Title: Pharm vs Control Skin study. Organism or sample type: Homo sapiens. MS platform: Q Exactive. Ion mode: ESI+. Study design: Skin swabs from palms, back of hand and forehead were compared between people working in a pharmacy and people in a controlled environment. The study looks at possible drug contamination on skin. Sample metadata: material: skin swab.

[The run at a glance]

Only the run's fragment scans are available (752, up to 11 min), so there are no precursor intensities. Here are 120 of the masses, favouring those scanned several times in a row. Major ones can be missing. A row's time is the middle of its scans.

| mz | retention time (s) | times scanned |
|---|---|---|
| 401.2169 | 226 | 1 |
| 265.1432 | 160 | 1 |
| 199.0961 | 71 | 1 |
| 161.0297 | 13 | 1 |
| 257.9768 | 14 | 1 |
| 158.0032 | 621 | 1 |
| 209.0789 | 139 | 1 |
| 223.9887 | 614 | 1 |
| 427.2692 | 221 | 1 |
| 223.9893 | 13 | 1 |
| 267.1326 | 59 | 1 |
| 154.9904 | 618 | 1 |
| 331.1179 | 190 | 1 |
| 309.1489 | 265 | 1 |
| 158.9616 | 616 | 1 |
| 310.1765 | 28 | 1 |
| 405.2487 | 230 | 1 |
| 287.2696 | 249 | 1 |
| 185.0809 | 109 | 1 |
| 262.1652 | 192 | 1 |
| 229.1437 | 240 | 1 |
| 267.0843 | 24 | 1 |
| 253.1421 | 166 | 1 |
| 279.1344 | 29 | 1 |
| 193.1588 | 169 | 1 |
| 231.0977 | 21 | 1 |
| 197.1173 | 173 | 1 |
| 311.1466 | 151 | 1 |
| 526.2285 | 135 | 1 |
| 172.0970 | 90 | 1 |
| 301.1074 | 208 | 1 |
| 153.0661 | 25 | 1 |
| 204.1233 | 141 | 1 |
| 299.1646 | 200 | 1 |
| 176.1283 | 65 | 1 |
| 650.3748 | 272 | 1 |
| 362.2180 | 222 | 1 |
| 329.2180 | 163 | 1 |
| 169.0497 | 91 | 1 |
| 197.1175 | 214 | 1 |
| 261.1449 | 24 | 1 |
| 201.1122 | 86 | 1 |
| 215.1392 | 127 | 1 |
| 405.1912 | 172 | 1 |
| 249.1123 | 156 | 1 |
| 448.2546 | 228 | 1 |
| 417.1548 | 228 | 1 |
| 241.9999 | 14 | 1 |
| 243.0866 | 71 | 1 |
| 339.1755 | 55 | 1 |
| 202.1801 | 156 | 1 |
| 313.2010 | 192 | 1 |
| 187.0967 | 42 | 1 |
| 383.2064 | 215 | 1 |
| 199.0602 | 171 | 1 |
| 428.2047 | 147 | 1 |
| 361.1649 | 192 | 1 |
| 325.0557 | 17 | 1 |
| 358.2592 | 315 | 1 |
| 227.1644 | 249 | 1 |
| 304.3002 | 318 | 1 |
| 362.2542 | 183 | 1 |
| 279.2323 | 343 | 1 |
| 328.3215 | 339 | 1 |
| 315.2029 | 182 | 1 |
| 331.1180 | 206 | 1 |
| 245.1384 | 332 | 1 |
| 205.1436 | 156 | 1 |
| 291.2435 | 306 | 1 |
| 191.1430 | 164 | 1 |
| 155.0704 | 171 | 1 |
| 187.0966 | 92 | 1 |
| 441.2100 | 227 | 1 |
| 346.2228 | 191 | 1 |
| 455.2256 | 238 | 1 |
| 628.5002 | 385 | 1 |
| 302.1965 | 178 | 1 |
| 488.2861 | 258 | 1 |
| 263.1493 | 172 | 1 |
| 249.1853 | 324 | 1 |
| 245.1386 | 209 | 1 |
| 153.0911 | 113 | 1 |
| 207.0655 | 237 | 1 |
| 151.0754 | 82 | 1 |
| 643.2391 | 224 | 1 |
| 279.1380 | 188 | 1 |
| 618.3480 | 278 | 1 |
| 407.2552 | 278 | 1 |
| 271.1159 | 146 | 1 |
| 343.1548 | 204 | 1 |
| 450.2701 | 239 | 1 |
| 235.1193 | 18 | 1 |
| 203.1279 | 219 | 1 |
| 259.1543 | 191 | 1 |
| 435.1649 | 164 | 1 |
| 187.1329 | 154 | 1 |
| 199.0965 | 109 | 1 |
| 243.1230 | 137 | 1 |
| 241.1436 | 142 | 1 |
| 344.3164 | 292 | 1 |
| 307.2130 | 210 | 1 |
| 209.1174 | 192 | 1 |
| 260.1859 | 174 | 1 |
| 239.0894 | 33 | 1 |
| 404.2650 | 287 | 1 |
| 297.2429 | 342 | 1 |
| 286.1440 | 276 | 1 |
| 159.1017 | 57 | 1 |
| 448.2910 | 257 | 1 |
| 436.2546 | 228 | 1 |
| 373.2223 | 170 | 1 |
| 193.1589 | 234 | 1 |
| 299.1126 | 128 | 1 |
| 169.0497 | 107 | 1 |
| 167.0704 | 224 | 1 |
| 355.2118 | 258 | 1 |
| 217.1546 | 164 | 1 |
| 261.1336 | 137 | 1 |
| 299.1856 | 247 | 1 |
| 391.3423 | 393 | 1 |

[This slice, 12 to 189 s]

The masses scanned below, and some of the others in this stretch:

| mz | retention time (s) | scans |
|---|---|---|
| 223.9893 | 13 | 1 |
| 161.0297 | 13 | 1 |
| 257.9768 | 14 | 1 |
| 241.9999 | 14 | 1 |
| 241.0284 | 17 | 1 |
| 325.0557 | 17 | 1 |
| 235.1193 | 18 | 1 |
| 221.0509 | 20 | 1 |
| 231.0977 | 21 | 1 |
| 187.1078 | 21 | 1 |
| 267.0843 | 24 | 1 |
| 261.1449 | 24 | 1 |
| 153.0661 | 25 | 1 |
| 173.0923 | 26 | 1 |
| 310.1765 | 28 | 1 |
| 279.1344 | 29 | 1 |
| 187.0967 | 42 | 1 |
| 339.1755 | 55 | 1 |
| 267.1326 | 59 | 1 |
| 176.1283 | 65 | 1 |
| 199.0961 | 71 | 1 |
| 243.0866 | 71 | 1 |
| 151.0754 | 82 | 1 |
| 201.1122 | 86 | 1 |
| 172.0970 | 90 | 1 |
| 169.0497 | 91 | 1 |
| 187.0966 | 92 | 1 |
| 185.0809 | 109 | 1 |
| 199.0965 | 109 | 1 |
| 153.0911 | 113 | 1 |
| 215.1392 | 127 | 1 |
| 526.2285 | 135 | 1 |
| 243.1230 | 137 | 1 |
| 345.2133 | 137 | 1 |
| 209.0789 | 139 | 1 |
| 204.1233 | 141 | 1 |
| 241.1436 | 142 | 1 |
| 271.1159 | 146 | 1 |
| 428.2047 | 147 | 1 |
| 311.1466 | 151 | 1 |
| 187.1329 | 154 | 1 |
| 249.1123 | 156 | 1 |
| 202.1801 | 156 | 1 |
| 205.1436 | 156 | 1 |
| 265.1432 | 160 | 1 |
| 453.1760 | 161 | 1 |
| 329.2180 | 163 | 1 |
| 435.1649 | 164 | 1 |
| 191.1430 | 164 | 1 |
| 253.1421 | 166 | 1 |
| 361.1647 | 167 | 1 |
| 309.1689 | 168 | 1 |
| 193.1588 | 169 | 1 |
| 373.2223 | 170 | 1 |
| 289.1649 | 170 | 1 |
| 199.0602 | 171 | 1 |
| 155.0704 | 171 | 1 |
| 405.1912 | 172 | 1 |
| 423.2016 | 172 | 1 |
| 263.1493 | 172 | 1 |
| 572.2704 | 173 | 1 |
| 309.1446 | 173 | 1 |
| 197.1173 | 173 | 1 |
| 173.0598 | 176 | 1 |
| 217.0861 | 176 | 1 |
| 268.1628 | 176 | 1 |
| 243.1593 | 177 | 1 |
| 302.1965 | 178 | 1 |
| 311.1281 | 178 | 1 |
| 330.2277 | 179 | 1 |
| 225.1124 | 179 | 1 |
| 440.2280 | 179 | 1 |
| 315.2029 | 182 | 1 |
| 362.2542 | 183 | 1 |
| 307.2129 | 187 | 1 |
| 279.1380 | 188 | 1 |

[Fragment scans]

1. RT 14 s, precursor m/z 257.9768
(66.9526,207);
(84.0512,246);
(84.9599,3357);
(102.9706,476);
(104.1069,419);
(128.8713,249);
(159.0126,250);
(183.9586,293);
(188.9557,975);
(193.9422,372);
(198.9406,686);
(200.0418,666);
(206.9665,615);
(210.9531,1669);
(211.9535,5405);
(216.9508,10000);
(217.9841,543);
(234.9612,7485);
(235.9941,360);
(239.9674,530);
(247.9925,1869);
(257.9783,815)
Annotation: Reads as inorganic or metal-containing ion.

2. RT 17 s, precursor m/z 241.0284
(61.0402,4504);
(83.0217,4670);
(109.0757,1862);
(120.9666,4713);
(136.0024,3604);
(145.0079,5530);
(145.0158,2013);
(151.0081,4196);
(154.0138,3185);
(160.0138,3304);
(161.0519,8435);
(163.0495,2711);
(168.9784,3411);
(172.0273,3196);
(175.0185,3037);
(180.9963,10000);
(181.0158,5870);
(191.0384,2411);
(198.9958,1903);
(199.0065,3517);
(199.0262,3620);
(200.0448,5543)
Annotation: Low-mass fragments fit 154.0138 C6H4NO4+. No confident formula. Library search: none.

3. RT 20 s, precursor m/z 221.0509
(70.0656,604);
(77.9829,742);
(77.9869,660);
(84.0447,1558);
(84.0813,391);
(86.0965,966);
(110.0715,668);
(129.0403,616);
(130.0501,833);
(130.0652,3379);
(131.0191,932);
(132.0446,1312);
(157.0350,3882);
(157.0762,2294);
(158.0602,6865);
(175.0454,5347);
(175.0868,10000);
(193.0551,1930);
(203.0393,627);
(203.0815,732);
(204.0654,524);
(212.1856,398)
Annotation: Mass differences fit CO to 193.0551, CH2O2 to 175.0454, CH2O2 + H2O to 157.0350. Low-mass fragments fit 130.0652 C9H8N+. No confident formula. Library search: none.

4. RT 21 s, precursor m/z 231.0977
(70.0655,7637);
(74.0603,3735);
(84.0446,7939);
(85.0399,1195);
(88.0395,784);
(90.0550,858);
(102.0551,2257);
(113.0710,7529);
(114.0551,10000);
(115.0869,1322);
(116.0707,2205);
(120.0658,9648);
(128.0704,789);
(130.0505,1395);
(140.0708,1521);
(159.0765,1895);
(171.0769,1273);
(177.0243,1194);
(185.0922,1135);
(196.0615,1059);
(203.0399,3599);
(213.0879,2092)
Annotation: Composition C9H15N2O5+; not identified further.
Peaks: 213.0879 C9H13N2O4+ (loss of H2O) | 196.0615 C9H10NO4+ (loss of H2O + NH3) | 185.0922 C8H13N2O3+ (loss of CH2O2) | 171.0769 C7H11N2O3+ (loss of C2H4O2) | 159.0765 C6H11N2O3+ (loss of C3H4O2) | 140.0708 C7H10NO2+ (loss of C2H5NO3) | 130.0505 C5H8NO3+ | 128.0704 C6H10NO2+ | 120.0658 C4H10NO3+ | 116.0707 C5H10NO2+ | 115.0869 C5H11N2O+ | 114.0551 C5H8NO2+ | 113.0710 C5H9N2O+ | 102.0551 C4H8NO2+ | 90.0550 C3H8NO2+ | 88.0395 C3H6NO2+ | 85.0399 C3H5N2O+ | 84.0446 C4H6NO+ | 74.0603 C3H8NO+ | 70.0655 C4H8N+

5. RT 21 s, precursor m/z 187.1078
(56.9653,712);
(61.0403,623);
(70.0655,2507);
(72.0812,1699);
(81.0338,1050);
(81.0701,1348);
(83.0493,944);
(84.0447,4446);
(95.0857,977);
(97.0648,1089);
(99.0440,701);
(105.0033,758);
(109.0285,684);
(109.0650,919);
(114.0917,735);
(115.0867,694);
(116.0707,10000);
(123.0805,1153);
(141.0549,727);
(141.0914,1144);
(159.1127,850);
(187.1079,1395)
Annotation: C8H15N2O3+; most likely C8H14N2O3 as [M+H]+. No structure assigned. Likely class: Carboxylic acids and derivatives.
Candidates for C8H14N2O3 [M+H]+, with the chance of each: Alanyl-proline, CC(N)C(=O)N1CCCC1C(=O)O 0.44 | other 0.56
Peaks: 187.1079 precursor | 159.1127 C7H15N2O2+ (loss of CO) | 141.0549 C7H9O3+ (loss of CH6N2) | 116.0707 C5H10NO2+ (loss of C3H5NO) | 115.0867 C5H11N2O+ (loss of C3H4O2) | 114.0917 C6H12NO+ (loss of C2H3NO2) | 109.0650 C7H9O+ (loss of CH6N2O2) | 109.0285 C6H5O2+ | 99.0440 C5H7O2+ (loss of C3H8N2O) | 97.0648 C6H9O+ (loss of C2H6N2O2) | 95.0857 C7H11+ (loss of CH4N2O3) | 84.0447 C4H6NO+ | 83.0493 C5H7O+ | 81.0701 C6H9+ | 81.0338 C5H5O+ | 72.0812 C4H10N+ | 70.0655 C4H8N+

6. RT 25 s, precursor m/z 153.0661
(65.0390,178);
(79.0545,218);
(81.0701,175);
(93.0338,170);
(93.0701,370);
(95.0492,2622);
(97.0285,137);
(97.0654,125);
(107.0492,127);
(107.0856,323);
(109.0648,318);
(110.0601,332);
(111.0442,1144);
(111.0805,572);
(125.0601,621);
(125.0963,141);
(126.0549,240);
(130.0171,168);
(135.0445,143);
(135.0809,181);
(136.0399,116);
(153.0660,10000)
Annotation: Tentatively N1-Methyl-2-pyridone-5-carboxamide, Cn1cc(C(N)=O)ccc1=O (C7H8N2O2, [M+H]+).
Candidates for C7H8N2O2 [M+H]+, with the chance of each: N1-Methyl-2-pyridone-5-carboxamide, Cn1cc(C(N)=O)ccc1=O 0.68 | other 0.32
Peaks: 153.0660 precursor | 136.0399 C7H6NO2+ (loss of NH3) | 126.0549 C6H8NO2+ (loss of HCN) | 111.0442 C6H7O2+ (loss of CH2N2) | 110.0601 C6H8NO+ (loss of HNCO) | 97.0654 C6H9O+ (loss of CN2O) | 97.0285 C5H5O2+ (loss of C2H4N2) | 95.0492 C6H7O+ (loss of CH2N2O) | 93.0338 C6H5O+ (loss of CH4N2O) | 81.0701 C6H9+ (loss of CN2O2) | 79.0545 C6H7+ (loss of CH2N2O2) | 65.0390 C5H5+ (loss of C2H4N2O2)

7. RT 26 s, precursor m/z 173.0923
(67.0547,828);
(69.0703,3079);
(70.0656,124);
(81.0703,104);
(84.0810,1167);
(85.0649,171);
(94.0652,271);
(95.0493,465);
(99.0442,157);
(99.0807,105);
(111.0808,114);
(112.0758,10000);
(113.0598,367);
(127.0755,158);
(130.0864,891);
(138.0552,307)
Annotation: C7H13N2O3+; most likely C7H12N2O3 as [M+H]+. No structure assigned.
Peaks: 130.0864 C6H12NO2+ (loss of HNCO) | 112.0758 C6H10NO+ (loss of CH3NO2) | 95.0493 C6H7O+ (loss of CH6N2O2) | 84.0810 C5H10N+ (loss of C2H3NO3) | 69.0703 C5H9+ | 67.0547 C5H7+

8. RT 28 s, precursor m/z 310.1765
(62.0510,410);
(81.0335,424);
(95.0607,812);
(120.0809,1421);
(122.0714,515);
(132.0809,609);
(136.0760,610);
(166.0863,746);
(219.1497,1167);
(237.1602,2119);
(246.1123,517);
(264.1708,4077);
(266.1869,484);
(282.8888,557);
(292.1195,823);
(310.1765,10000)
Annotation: C15H24N3O4+; most likely C15H23N3O4 as [M+H]+. No structure assigned. Likely class: Carboxylic acids and derivatives.
Peaks: 310.1765 precursor | 266.1869 C14H24N3O2+ (loss of CO2) | 264.1708 C14H22N3O2+ (loss of CH2O2) | 246.1123 C14H16NO3+ | 237.1602 C13H21N2O2+ (loss of C2H3NO2) | 219.1497 C13H19N2O+ (loss of C2H5NO3) | 166.0863 C9H12NO2+ | 136.0760 C8H10NO+ | 132.0809 C9H10N+ | 122.0714 C6H8N3+ | 120.0809 C8H10N+ | 95.0607 C5H7N2+ | 81.0335 C5H5O+

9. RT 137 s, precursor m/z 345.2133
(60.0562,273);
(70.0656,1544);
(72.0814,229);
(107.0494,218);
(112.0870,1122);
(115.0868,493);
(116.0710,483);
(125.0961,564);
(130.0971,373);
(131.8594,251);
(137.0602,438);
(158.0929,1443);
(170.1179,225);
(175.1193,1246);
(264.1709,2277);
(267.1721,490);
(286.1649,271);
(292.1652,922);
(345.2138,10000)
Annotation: C15H29N4O5+; most likely C15H28N4O5 as [M+H]+. No structure assigned.
Candidates for C15H28N4O5 [M+H]+, with the chance of each: N=C(N)NCCCC(NC(=O)CCCCCCCC(=O)O)C(=O)O (in silico) 0.18 | other 0.82
Peaks: 345.2138 precursor | 292.1652 C15H22N3O3+ (loss of 2 H2O + NH3) | 286.1649 C14H24NO5+ (loss of CH5N3) | 264.1709 C14H22N3O2+ | 175.1193 C6H15N4O2+ | 170.1179 C9H16NO2+ | 158.0929 C6H12N3O2+ | 137.0602 C8H9O2+ | 130.0971 C5H12N3O+ | 125.0961 C8H13O+ | 116.0710 C5H10NO2+ | 115.0868 C5H11N2O+ | 112.0870 C5H10N3+ | 107.0494 C7H7O+ | 72.0814 C4H10N+ | 70.0656 C4H8N+

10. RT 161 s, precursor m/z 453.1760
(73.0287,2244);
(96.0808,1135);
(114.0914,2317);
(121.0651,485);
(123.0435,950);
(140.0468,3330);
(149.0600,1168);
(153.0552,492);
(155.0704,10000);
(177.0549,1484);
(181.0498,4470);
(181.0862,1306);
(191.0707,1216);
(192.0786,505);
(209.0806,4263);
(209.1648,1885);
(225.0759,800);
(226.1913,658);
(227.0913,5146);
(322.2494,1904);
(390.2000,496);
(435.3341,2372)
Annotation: Composition C22H29O10+; not identified further. Likely class: Organooxygen compounds.
Peaks: 227.0913 C11H15O5+ | 225.0759 C11H13O5+ | 209.0806 C11H13O4+ | 191.0707 C11H11O3+ | 181.0862 C10H13O3+ | 181.0498 C9H9O4+ | 177.0549 C10H9O3+ | 155.0704 C8H11O3+ | 153.0552 C8H9O3+ | 149.0600 C9H9O2+ | 140.0468 C7H8O3+• | 123.0435 C7H7O2+ | 121.0651 C8H9O+ | 73.0287 C3H5O2+

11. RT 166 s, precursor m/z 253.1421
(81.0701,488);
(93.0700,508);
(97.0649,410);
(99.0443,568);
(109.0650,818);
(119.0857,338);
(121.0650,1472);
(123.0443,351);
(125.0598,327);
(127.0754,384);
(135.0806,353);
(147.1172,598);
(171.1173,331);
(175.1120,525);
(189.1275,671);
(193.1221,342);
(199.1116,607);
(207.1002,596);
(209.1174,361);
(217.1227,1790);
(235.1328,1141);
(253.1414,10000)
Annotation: Tentative composition C12H22NaO4+. This spectrum alone may not be enough to confirm it.
Peaks: 253.1414 precursor | 207.1002 C10H16NaO3+ (loss of C2H6O) | 193.1221 C12H17O2+ | 175.1120 C12H15O+ | 147.1172 C11H15+ | 135.0806 C9H11O+ | 127.0754 C7H11O2+ | 125.0598 C7H9O2+ | 123.0443 C7H7O2+ | 121.0650 C8H9O+ | 119.0857 C9H11+ | 109.0650 C7H9O+ | 99.0443 C5H7O2+ | 97.0649 C6H9O+ | 93.0700 C7H9+ | 81.0701 C6H9+

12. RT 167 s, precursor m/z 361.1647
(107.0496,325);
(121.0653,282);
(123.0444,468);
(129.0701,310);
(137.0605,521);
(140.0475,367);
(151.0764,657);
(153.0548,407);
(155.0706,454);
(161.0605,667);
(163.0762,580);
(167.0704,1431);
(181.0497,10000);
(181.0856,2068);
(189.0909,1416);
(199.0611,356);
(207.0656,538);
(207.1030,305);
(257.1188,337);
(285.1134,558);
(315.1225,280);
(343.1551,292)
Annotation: C20H25O6+; most likely C20H24O6 as [M+H]+. No structure assigned.
Peaks: 285.1134 C17H17O4+ (loss of C3H8O2) | 207.0656 C11H11O4+ | 189.0909 C12H13O2+ | 181.0856 C10H13O3+ | 181.0497 C9H9O4+ | 167.0704 C9H11O3+ | 163.0762 C10H11O2+ | 161.0605 C10H9O2+ | 155.0706 C8H11O3+ | 153.0548 C8H9O3+ | 151.0764 C9H11O2+ | 137.0605 C8H9O2+ | 123.0444 C7H7O2+

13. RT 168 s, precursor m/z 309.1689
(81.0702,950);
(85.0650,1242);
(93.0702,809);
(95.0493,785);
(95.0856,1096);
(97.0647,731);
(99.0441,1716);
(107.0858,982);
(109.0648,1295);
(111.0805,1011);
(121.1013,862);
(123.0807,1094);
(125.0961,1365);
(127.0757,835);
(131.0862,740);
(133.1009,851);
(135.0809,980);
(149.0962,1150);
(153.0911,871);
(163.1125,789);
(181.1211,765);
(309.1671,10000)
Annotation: Tentative composition C15H26NaO5+.
Peaks: 309.1671 precursor | 181.1211 C9H18NaO2+ | 163.1125 C11H15O+ | 153.0911 C9H13O2+ | 149.0962 C10H13O+ | 135.0809 C9H11O+ | 133.1009 C10H13+ | 131.0862 C10H11+ | 127.0757 C7H11O2+ | 125.0961 C8H13O+ | 123.0807 C8H11O+ | 121.1013 C9H13+ | 111.0805 C7H11O+ | 109.0648 C7H9O+ | 107.0858 C8H11+ | 99.0441 C5H7O2+ | 97.0647 C6H9O+ | 95.0856 C7H11+ | 95.0493 C6H7O+ | 93.0702 C7H9+ | 85.0650 C5H9O+ | 81.0702 C6H9+

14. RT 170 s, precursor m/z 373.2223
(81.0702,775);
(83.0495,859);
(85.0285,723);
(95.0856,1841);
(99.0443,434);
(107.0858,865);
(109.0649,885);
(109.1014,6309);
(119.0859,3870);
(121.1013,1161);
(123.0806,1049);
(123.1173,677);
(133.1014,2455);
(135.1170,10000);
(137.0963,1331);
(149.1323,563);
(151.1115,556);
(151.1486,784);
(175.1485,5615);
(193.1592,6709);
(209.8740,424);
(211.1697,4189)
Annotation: C19H33O7+; most likely C19H32O7 as [M+H]+. No structure assigned.
Candidates for C19H32O7 [M+H]+, with the chance of each: CC1=CC(=O)CC(C)(C)C1CCC(C)OC1OC(CO)C(O)C(O)C1O 0.12 | other 0.88
Peaks: 211.1697 C13H23O2+ | 193.1592 C13H21O+ | 175.1485 C13H19+ | 151.1486 C11H19+ | 151.1115 C10H15O+ | 149.1323 C11H17+ | 137.0963 C9H13O+ | 135.1170 C10H15+ | 133.1014 C10H13+ | 123.1173 C9H15+ | 123.0806 C8H11O+ | 121.1013 C9H13+ | 119.0859 C9H11+ | 109.1014 C8H13+ | 109.0649 C7H9O+ | 107.0858 C8H11+ | 99.0443 C5H7O2+ | 95.0856 C7H11+ | 85.0285 C4H5O2+ | 83.0495 C5H7O+ | 81.0702 C6H9+

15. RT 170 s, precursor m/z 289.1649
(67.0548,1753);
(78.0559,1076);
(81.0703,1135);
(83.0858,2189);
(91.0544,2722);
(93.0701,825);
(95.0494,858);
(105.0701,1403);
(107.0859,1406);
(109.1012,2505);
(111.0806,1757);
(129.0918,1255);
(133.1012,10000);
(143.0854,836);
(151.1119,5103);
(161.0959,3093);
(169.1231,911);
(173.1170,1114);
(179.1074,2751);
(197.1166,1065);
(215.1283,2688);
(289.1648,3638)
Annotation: A weak lead: MG 11:2;O2, C14H24O6, [M+H]+.
Peaks: 289.1648 precursor | 215.1283 C11H19O4+ (loss of C3H6O2) | 197.1166 C11H17O3+ (loss of C3H8O3) | 179.1074 C11H15O2+ | 173.1170 C9H17O3+ | 169.1231 C10H17O2+ | 161.0959 C11H13O+ | 151.1119 C10H15O+ | 143.0854 C11H11+ | 133.1012 C10H13+ | 129.0918 C7H13O2+ | 111.0806 C7H11O+ | 109.1012 C8H13+ | 107.0859 C8H11+ | 105.0701 C8H9+ | 95.0494 C6H7O+ | 93.0701 C7H9+ | 91.0544 C7H7+ | 83.0858 C6H11+ | 81.0703 C6H9+ | 67.0548 C5H7+

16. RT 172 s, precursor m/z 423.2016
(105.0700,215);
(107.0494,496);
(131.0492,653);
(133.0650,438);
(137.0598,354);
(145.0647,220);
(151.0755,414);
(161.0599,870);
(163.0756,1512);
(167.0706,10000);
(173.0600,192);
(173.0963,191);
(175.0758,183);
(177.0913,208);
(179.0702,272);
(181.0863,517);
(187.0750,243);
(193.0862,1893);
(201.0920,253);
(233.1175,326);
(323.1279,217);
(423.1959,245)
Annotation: Tentatively 5,5'-Dimethoxysecoisolariciresinol, COc1cc(CC(CO)C(CO)Cc2cc(OC)c(O)c(OC)c2)cc(OC)c1O (C22H30O8, [M+H]+). Likely class: Dibenzylbutane lignans.
Candidates for C22H30O8 [M+H]+, with the chance of each: 5,5'-Dimethoxysecoisolariciresinol, COc1cc(CC(CO)C(CO)Cc2cc(OC)c(O)c(OC)c2)cc(OC)c1O 0.56 | COc1cc(CC(O)C(O)CC(O)CCc2cc(OC)c(O)c(OC)c2)ccc1O 0.04 | other 0.40
Peaks: 193.0862 C11H13O3+ | 181.0863 C10H13O3+ | 167.0706 C9H11O3+ | 163.0756 C10H11O2+ | 161.0599 C10H9O2+ | 151.0755 C9H11O2+ | 133.0650 C9H9O+ | 131.0492 C9H7O+ | 107.0494 C7H7O+

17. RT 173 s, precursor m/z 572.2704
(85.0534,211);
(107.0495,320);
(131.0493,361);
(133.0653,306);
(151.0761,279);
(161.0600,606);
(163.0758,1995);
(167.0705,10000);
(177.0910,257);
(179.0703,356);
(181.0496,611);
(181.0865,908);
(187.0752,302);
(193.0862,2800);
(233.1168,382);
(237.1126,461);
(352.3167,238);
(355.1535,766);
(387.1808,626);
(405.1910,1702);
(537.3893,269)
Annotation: [M+NH4]+ of C27H38O12; a weak lead is Ssioriside, COc1cc(CC(CO)C(COC2OCC(O)C(O)C2O)Cc2cc(OC)c(O)c(OC)c2)cc(OC)c1O or something close to it.
Peaks: 405.1910 C22H29O7+ | 237.1126 C13H17O4+ | 193.0862 C11H13O3+ | 181.0865 C10H13O3+ | 181.0496 C9H9O4+ | 167.0705 C9H11O3+ | 163.0758 C10H11O2+ | 161.0600 C10H9O2+

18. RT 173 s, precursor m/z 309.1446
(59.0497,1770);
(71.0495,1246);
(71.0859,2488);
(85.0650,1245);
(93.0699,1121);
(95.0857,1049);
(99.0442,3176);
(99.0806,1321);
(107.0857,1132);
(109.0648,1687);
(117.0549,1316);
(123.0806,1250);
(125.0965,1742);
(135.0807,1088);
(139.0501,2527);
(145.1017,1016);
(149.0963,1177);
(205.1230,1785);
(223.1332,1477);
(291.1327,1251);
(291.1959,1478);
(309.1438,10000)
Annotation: C15H21N2O5+; most likely C15H20N2O5 as [M+H]+. No structure assigned. This scan alone may not settle the call.
Peaks: 309.1438 precursor | 223.1332 C13H19O3+ (loss of C2H2N2O2) | 205.1230 C13H17O2+ | 149.0963 C10H13O+ | 145.1017 C11H13+ | 139.0501 C6H7N2O2+ | 135.0807 C9H11O+ | 125.0965 C8H13O+ | 123.0806 C8H11O+ | 117.0549 C5H9O3+ | 109.0648 C7H9O+ | 107.0857 C8H11+ | 99.0806 C6H11O+ | 99.0442 C5H7O2+ | 95.0857 C7H11+ | 93.0699 C7H9+ | 85.0650 C5H9O+ | 71.0859 C5H11+ | 71.0495 C4H7O+ | 59.0497 C3H7O+

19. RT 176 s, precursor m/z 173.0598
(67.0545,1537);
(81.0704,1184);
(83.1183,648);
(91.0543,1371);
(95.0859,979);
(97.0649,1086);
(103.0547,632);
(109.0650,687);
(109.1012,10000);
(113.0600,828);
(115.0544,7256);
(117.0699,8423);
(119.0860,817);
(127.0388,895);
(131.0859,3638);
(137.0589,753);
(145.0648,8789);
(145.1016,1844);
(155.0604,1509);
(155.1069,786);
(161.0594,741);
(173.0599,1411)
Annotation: Composition C11H9O2+; not identified further.
Peaks: 173.0599 precursor | 145.0648 C10H9O+ (loss of CO) | 117.0699 C9H9+ (loss of C2O2) | 115.0544 C9H7+ (loss of C2H2O2) | 103.0547 C8H7+ (loss of C3H2O2) | 91.0543 C7H7+ (loss of C4H2O2)

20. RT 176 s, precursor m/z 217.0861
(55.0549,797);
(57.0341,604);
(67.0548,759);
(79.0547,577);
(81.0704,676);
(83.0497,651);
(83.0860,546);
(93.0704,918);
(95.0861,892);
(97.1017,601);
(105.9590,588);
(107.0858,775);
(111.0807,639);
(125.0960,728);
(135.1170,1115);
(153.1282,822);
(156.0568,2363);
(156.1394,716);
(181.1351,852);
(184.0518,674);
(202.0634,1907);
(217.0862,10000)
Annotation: Composition C13H13O3+; not identified further.

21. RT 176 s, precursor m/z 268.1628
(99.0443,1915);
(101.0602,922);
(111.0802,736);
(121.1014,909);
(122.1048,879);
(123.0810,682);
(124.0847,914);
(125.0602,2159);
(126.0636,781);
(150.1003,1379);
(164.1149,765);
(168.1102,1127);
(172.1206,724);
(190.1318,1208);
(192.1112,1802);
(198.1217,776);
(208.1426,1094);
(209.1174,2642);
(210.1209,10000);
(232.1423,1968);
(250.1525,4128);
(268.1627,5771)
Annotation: Composition C15H23O4+; not identified further. The selected precursor is its M+1 isotope peak.

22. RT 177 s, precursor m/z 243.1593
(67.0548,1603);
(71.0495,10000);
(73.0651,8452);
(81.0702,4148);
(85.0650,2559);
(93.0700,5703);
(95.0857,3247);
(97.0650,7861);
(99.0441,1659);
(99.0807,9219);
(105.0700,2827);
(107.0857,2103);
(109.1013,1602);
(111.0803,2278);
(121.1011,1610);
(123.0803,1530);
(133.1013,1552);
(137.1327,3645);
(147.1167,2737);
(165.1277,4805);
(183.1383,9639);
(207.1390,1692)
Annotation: C13H23O4+; most likely C13H22O4 as [M+H]+. No structure assigned.
Peaks: 207.1390 C13H19O2+ (loss of 2 H2O) | 183.1383 C11H19O2+ (loss of C2H4O2) | 165.1277 C11H17O+ (loss of C2H6O3) | 147.1167 C11H15+ | 137.1327 C10H17+ | 133.1013 C10H13+ | 123.0803 C8H11O+ | 121.1011 C9H13+ | 111.0803 C7H11O+ | 109.1013 C8H13+ | 107.0857 C8H11+ | 105.0700 C8H9+ | 99.0807 C6H11O+ | 99.0441 C5H7O2+ | 97.0650 C6H9O+ | 95.0857 C7H11+ | 93.0700 C7H9+ | 85.0650 C5H9O+ | 81.0702 C6H9+ | 73.0651 C4H9O+ | 71.0495 C4H7O+ | 67.0548 C5H7+

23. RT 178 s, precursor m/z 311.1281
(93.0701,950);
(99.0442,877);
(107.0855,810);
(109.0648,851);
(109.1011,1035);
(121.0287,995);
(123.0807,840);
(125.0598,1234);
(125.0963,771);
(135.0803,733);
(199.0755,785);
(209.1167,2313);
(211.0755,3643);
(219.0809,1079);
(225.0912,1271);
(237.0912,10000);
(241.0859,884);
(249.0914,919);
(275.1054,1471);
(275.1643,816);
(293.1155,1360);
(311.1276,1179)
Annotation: Composition C19H19O4+; not identified further. This scan alone may not settle the call.
Peaks: 311.1276 precursor | 249.0914 C17H13O2+ (loss of C2H6O2) | 241.0859 C15H13O3+ (loss of C4H6O) | 237.0912 C16H13O2+ (loss of C3H6O2) | 225.0912 C15H13O2+ (loss of C4H6O2) | 219.0809 C16H11O+ (loss of C3H8O3) | 211.0755 C14H11O2+ | 199.0755 C13H11O2+ | 135.0803 C9H11O+ | 125.0963 C8H13O+ | 125.0598 C7H9O2+ | 123.0807 C8H11O+ | 121.0287 C7H5O2+ | 109.1011 C8H13+ | 109.0648 C7H9O+ | 107.0855 C8H11+ | 99.0442 C5H7O2+ | 93.0701 C7H9+

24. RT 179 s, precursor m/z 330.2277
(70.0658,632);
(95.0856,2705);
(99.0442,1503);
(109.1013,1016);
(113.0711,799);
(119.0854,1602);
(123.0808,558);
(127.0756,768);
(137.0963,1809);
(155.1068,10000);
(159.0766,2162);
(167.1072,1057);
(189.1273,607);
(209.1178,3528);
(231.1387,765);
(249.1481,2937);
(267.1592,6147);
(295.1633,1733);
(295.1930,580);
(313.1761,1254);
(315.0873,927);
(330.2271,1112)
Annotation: C17H32NO5+; most likely C17H28O5 as [M+NH4]+. No structure assigned.
Candidates for C17H28O5 [M+NH4]+, with the chance of each: Arteether, CCOC1OC2OC3(C)CCC4C(C)CCC(C1C)C24OO3 0.15 | other 0.85
Peaks: 330.2271 precursor | 267.1592 C15H23O4+ | 249.1481 C15H21O3+ | 231.1387 C15H19O2+ | 167.1072 C10H15O2+ | 155.1068 C9H15O2+ | 137.0963 C9H13O+ | 127.0756 C7H11O2+ | 123.0808 C8H11O+ | 119.0854 C9H11+ | 109.1013 C8H13+ | 99.0442 C5H7O2+ | 95.0856 C7H11+

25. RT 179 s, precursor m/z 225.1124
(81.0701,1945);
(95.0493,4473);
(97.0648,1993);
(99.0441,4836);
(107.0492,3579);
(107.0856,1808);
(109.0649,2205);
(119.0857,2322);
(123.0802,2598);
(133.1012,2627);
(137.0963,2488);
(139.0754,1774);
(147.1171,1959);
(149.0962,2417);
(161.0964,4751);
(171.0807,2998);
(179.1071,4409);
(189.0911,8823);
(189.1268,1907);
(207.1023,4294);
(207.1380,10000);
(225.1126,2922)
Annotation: Composition C12H17O4+; not identified further.
Peaks: 225.1126 precursor | 207.1023 C12H15O3+ (loss of H2O) | 189.0911 C12H13O2+ (loss of 2 H2O) | 179.1071 C11H15O2+ (loss of CH2O2) | 171.0807 C12H11O+ (loss of 3 H2O) | 161.0964 C11H13O+ (loss of CH2O2 + H2O) | 149.0962 C10H13O+ (loss of C2H4O3) | 147.1171 C11H15+ (loss of CH2O4) | 139.0754 C8H11O2+ (loss of C4H6O2) | 137.0963 C9H13O+ (loss of C3H4O3) | 133.1012 C10H13+ (loss of C2H4O4) | 123.0802 C8H11O+ | 119.0857 C9H11+ | 109.0649 C7H9O+ | 107.0856 C8H11+ | 107.0492 C7H7O+ | 99.0441 C5H7O2+ | 97.0648 C6H9O+ | 95.0493 C6H7O+ | 81.0701 C6H9+

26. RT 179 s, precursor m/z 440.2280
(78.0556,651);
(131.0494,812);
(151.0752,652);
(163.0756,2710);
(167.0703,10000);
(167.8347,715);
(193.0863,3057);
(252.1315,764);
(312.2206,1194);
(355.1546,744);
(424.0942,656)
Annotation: C22H34NO8+; most likely C22H30O8 as [M+NH4]+. No structure assigned.
Candidates for C22H30O8 [M+NH4]+, with the chance of each: 5,5'-Dimethoxysecoisolariciresinol, COc1cc(CC(CO)C(CO)Cc2cc(OC)c(O)c(OC)c2)cc(OC)c1O 0.34 | COc1cc(CC(O)C(O)CC(O)CCc2cc(OC)c(O)c(OC)c2)ccc1O 0.05 | other 0.61
Peaks: 355.1546 C21H23O5+ | 193.0863 C11H13O3+ | 167.0703 C9H11O3+ | 163.0756 C10H11O2+ | 151.0752 C9H11O2+ | 131.0494 C9H7O+

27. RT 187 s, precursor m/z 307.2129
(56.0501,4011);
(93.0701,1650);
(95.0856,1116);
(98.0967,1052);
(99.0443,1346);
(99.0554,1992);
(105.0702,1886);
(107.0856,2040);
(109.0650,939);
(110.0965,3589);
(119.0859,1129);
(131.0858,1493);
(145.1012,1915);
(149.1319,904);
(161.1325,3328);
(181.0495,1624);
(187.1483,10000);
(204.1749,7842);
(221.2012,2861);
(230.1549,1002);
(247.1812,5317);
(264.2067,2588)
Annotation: Formula only (level 4): ion C16H27N4O2+; adduct uncertain.
Peaks: 264.2067 C15H26N3O+ (loss of HNCO) | 247.1812 C15H23N2O+ (loss of CH4N2O) | 230.1549 C15H20NO+ (loss of CH7N3O) | 221.2012 C14H25N2+ (loss of C2H2N2O2) | 204.1749 C14H22N+ | 187.1483 C14H19+ | 161.1325 C12H17+ | 149.1319 C11H17+ | 145.1012 C11H13+ | 131.0858 C10H11+ | 119.0859 C9H11+ | 110.0965 C7H12N+ | 109.0650 C7H9O+ | 107.0856 C8H11+ | 105.0702 C8H9+ | 99.0554 C4H7N2O+ | 99.0443 C5H7O2+ | 98.0967 C6H12N+ | 95.0856 C7H11+ | 93.0701 C7H9+ | 56.0501 C3H6N+

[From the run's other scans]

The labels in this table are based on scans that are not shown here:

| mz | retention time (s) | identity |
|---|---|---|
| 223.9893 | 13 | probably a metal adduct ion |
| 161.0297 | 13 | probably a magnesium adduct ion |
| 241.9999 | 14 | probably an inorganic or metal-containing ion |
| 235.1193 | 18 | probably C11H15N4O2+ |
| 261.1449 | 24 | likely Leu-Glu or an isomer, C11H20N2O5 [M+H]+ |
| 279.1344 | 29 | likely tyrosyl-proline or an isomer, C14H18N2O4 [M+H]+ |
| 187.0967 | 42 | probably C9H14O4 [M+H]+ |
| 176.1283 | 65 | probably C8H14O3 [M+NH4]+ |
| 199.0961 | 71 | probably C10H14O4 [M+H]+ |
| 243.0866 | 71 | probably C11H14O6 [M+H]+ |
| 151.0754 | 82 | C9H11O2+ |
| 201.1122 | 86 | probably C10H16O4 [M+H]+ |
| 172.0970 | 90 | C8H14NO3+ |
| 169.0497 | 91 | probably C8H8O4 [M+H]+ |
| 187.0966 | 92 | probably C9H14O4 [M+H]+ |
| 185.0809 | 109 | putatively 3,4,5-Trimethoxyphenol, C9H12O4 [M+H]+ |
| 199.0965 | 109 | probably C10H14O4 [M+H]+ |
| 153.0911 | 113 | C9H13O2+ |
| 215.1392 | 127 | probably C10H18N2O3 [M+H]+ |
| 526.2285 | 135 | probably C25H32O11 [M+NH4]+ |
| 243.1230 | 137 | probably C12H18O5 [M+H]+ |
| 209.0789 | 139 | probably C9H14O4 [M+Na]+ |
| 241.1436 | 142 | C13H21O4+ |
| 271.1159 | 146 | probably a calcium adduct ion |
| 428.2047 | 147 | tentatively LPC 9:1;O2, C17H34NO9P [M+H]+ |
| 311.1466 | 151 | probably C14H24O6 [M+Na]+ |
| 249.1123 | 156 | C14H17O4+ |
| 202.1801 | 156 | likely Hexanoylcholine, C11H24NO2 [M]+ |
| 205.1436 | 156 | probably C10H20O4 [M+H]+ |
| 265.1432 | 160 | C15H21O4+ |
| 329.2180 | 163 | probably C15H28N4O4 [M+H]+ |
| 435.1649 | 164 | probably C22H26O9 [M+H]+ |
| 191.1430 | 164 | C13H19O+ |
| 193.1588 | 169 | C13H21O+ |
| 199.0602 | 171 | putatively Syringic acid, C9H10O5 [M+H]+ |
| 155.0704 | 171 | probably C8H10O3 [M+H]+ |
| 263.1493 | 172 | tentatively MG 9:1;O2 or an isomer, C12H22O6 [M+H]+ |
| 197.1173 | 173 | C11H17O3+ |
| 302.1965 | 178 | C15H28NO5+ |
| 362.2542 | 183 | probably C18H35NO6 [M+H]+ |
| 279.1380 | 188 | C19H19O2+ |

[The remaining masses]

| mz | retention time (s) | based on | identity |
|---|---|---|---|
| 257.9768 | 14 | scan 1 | probably an inorganic or metal-containing ion |
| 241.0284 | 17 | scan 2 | unlabelled |
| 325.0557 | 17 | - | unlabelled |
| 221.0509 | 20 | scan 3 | unlabelled |
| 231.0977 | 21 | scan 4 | C9H15N2O5+ |
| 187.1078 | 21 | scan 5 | probably C8H14N2O3 [M+H]+ |
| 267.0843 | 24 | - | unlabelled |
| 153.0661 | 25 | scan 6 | tentatively N1-Methyl-2-pyridone-5-carboxamide, C7H8N2O2 [M+H]+ |
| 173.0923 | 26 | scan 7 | probably C7H12N2O3 [M+H]+ |
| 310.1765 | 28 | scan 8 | probably C15H23N3O4 [M+H]+ |
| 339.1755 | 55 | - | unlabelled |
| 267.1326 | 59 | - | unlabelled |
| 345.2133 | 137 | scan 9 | probably C15H28N4O5 [M+H]+ |
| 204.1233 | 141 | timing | probably [M+NH4]+ of the molecule that gives 209.0789 (C9H14O4) |
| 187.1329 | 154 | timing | probably [M+H-H2O]+ of the molecule that gives 205.1436 (C10H20O4) |
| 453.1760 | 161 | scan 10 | C22H29O10+ |
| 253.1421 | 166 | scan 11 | tentatively C12H22NaO4+ |
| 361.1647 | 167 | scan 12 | probably C20H24O6 [M+H]+ |
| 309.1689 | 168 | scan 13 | tentatively C15H26NaO5+ |
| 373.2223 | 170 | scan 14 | probably C19H32O7 [M+H]+ |
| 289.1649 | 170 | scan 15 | tentatively MG 11:2;O2, C14H24O6 [M+H]+ |
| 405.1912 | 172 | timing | probably [M+H-H2O]+ of the molecule that gives 423.2016 (tentatively 5,5'-Dimethoxysecoisolariciresinol) |
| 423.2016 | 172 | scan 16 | tentatively 5,5'-Dimethoxysecoisolariciresinol, C22H30O8 [M+H]+ |
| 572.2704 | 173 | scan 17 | tentatively Ssioriside or an isomer, C27H38O12 [M+NH4]+ |
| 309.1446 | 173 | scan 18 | probably C15H20N2O5 [M+H]+ |
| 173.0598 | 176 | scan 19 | C11H9O2+ |
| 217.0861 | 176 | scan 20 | probably C13H13O3+ |
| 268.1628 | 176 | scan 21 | perhaps an isotope peak of C15H23O4+ |
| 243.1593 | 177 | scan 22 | probably C13H22O4 [M+H]+ |
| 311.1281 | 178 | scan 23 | probably C19H19O4+ |
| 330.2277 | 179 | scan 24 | probably C17H28O5 [M+NH4]+ |
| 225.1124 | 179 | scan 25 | C12H17O4+ |
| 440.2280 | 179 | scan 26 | probably C22H30O8 [M+NH4]+ |
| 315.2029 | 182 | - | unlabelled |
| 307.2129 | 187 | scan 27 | C16H27N4O2+ |

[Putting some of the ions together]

- At 139 s, 2 masses probably come from one molecule, C9H14O4: 209.0789 [M+Na]+ and 204.1233 [M+NH4]+.
- At 156 s, 2 masses probably come from one molecule, C10H20O4: 205.1436 [M+H]+ and 187.1329 [M+H-H2O]+.
- At 172 s, 2 masses probably come from one molecule, tentatively 5,5'-Dimethoxysecoisolariciresinol (C22H30O8): 423.2016 [M+H]+ and 405.1912 [M+H-H2O]+.